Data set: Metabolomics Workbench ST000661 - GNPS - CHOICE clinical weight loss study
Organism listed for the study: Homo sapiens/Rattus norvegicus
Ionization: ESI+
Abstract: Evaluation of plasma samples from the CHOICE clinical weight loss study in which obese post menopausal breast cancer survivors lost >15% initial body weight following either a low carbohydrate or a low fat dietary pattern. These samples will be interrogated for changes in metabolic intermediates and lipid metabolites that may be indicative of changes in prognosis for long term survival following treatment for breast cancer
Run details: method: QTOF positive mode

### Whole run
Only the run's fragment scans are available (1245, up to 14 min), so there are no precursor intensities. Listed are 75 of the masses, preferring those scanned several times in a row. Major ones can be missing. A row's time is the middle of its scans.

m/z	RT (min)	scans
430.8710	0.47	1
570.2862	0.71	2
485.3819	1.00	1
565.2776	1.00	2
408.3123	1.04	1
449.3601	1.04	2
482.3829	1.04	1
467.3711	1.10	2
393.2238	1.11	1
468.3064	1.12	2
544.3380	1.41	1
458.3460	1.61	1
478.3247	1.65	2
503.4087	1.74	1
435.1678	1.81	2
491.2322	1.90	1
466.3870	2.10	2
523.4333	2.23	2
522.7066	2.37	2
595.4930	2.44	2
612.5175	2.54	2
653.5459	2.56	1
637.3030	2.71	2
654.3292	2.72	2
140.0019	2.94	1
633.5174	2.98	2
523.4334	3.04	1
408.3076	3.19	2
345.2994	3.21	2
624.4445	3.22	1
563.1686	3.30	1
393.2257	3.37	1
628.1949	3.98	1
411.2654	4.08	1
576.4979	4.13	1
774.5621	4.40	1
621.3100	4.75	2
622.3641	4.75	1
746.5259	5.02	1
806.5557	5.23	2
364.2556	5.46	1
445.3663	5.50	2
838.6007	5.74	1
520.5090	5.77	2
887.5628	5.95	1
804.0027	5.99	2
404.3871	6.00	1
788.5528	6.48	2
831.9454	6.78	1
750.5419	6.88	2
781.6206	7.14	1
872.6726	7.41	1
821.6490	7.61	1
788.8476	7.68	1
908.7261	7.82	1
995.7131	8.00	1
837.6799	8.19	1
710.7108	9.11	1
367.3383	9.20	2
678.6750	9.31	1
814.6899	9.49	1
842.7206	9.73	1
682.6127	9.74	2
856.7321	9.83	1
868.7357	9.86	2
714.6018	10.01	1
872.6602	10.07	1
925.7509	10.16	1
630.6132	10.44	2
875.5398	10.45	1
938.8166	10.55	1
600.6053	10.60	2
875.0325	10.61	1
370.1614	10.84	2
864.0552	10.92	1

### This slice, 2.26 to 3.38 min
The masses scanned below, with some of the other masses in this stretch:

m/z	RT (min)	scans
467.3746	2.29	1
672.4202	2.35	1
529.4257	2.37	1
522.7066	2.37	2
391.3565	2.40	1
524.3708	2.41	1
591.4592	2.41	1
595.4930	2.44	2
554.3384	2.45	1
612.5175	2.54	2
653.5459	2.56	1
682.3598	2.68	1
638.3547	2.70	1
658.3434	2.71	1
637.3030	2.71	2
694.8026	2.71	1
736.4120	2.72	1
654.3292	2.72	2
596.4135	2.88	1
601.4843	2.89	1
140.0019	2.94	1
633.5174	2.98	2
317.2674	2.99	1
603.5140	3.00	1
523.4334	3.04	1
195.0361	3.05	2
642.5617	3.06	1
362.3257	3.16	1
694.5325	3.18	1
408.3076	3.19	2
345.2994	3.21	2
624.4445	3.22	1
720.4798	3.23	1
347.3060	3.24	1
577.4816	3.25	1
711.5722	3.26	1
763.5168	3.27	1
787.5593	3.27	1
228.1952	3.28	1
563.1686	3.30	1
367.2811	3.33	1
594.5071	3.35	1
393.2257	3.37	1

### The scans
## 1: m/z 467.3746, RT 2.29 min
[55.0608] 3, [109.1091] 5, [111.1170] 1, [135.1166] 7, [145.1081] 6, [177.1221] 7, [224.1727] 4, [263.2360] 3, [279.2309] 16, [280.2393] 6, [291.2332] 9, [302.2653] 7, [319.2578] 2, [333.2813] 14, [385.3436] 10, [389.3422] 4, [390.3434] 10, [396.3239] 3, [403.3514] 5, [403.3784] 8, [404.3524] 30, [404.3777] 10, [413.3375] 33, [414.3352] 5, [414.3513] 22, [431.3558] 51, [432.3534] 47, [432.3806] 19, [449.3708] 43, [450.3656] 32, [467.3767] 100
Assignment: Precursor loses 2 H2O to 431.3558. Fragments with one fitting formula: 145.1081 C5H13N4O+, 135.1166 C10H15+.

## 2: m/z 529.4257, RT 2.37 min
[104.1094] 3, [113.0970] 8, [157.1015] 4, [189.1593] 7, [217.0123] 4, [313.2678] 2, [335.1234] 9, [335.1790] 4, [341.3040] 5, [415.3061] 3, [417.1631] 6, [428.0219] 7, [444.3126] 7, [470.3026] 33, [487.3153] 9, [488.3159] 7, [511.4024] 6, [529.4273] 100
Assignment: Fragments with one fitting formula: 157.1015 C12H13+, 113.0970 C7H13O+.

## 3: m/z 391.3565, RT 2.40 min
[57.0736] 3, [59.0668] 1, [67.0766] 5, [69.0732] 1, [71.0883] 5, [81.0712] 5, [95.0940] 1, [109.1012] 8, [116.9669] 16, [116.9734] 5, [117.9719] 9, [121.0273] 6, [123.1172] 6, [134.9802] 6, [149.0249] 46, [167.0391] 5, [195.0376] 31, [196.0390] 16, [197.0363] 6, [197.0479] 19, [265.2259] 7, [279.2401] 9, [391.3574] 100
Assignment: Fragments with one fitting formula: 123.1172 C9H15+, 109.1012 C8H13+.

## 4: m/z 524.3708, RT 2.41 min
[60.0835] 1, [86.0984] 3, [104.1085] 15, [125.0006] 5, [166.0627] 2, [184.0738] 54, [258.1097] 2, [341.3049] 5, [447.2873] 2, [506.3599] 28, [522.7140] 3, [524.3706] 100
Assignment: Lipid: LPC 18:0 (C26H54NO7P, [M+H]+).
Annotated peaks: 125.0006 C2H6O4P+ | 184.0738 C5H15NO4P+ | 258.1097 C8H21NO6P+ | 341.3049 C21H41O3+ (loss of C5H14NO4P) | 506.3599 C26H53NO6P+ (loss of H2O) | 524.3706 C26H55NO7P+ precursor

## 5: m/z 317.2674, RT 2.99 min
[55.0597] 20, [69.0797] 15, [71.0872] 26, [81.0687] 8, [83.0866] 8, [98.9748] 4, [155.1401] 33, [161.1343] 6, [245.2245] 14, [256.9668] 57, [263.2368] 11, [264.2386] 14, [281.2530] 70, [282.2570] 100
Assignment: Best ion formula, uncertain: C18H37O4+. Another ion of the same compound would help confirm this. Much of the strong signal is not assigned to this ion.

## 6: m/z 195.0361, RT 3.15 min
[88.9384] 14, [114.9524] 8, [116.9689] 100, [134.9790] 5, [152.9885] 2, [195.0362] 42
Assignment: Likely inorganic or metal-containing ion.

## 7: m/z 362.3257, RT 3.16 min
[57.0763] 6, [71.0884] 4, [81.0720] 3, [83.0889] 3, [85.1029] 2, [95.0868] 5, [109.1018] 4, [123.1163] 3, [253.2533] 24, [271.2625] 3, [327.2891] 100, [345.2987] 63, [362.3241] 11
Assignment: Likely the lipid MG 17:0 (C20H40O4, [M+NH4]+).
Annotated peaks: 109.1018 C8H13+ | 253.2533 C17H33O+ | 327.2891 C20H39O3+ (loss of H2O + NH3) | 345.2987 C20H41O4+ (loss of NH3) | 362.3241 C20H44NO4+ precursor

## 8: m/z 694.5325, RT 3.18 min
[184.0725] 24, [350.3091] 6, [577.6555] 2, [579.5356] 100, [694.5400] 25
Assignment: Best ion formula, uncertain: C37H77NO8P+.

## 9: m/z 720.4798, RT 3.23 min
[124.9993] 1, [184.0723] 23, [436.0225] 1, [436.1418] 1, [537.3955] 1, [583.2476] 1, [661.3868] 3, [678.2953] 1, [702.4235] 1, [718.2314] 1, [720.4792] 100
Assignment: Best ion formula, uncertain: C37H71NO10P+. Class: Glycerophospholipids.

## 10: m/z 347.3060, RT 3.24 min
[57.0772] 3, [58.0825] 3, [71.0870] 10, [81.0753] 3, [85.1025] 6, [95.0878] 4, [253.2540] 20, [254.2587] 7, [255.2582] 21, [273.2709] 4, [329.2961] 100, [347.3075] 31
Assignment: Best ion formula, uncertain: C20H41O4+. The selected precursor is its M+2 isotope peak.

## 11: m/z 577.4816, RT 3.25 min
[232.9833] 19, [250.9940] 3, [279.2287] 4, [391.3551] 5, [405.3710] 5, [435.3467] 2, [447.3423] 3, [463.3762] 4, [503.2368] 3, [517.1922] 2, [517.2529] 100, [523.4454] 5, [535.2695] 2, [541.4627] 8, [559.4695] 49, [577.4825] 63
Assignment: Best ion formula, uncertain: C36H65O5+. This spectrum alone may not be enough to confirm it. Much of the strong signal is not assigned to this ion.

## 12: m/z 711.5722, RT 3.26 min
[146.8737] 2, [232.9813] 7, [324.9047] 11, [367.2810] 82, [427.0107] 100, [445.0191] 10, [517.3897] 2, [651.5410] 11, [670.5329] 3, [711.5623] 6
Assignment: Best ion formula, uncertain: C40H80NaO8+.

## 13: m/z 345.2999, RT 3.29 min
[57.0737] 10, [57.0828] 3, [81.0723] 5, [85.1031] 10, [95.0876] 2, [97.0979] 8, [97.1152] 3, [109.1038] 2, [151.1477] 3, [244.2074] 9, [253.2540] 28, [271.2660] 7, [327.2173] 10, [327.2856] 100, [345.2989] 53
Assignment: Appears at about the same time as scan 7, and the two masses fit one molecule, C20H40O4, as [M+NH4]+ there and [M+H]+ here. So this ion is probably C20H41O4+.

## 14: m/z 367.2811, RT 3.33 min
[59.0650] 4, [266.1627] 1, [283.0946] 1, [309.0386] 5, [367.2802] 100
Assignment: Best ion formula, uncertain: C20H40NaO4+. Another ion of the same compound would help confirm this.

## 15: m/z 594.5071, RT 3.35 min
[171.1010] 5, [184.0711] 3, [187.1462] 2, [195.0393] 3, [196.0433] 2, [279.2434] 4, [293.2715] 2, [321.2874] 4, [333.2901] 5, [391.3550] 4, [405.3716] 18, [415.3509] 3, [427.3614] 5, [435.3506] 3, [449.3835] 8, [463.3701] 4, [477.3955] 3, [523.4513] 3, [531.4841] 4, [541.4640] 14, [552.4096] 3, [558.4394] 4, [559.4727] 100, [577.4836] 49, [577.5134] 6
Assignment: Ion C36H68NO5+, likely [M+NH4]+ of C36H64O5; structure open.
Annotated peaks: 171.1010 C9H15O3+ | 405.3716 C27H49O2+ (loss of C9H19NO3) | 541.4640 C36H61O3+ (loss of 2 H2O + NH3) | 559.4727 C36H63O4+ (loss of H2O + NH3) | 577.4836 C36H65O5+ (loss of NH3)

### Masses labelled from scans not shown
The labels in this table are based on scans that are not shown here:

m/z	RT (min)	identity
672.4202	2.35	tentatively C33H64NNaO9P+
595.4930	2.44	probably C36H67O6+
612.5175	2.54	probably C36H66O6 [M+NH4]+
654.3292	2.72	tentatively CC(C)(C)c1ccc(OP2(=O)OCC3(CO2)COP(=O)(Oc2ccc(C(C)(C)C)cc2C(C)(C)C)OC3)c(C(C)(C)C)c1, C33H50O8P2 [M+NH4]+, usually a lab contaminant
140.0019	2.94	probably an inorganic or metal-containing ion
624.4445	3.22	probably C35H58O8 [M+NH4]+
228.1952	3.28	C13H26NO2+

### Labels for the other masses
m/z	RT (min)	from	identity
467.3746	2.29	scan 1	unassigned
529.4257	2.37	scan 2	unassigned
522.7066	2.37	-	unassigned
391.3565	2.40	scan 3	unassigned
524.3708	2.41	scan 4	LPC 18:0, C26H54NO7P [M+H]+
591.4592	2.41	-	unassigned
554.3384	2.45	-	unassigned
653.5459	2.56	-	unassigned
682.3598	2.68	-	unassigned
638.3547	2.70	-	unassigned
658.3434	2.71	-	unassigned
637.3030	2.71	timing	probably [M+H]+ of the molecule that gives 654.3292 (C33H50O8P2), usually a lab contaminant
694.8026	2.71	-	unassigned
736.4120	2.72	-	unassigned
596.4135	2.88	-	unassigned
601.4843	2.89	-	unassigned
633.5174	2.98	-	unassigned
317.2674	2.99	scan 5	tentatively C18H37O4+ (the spectrum may be mixed)
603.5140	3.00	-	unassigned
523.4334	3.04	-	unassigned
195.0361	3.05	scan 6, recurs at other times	probably an inorganic or metal-containing ion (perhaps background, or a peak's tail)
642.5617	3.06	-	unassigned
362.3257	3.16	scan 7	likely MG 17:0, C20H40O4 [M+NH4]+
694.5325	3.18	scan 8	tentatively C37H77NO8P+
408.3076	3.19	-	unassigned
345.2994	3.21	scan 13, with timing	probably [M+H]+ of the molecule that gives 362.3257 (likely MG 17:0)
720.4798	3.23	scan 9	tentatively C37H71NO10P+
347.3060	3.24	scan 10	perhaps an isotope peak of C20H41O4+
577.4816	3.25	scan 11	tentatively C36H65O5+ (the spectrum may be mixed)
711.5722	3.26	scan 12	tentatively C40H80NaO8+
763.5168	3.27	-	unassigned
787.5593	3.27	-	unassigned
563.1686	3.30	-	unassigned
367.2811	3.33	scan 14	tentatively C20H40NaO4+
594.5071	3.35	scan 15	probably C36H64O5 [M+NH4]+
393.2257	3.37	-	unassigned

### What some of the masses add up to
- At 2.72 min, 2 masses probably come from one molecule, tentatively CC(C)(C)c1ccc(OP2(=O)OCC3(CO2)COP(=O)(Oc2ccc(C(C)(C)C)cc2C(C)(C)C)OC3)c(C(C)(C)C)c1 (C33H50O8P2), usually a lab contaminant: 654.3292 [M+NH4]+ and 637.3030 [M+H]+.
- At 3.16 min, 2 masses probably come from one molecule, likely MG 17:0 (C20H40O4): 362.3257 [M+NH4]+ and 345.2994 [M+H]+.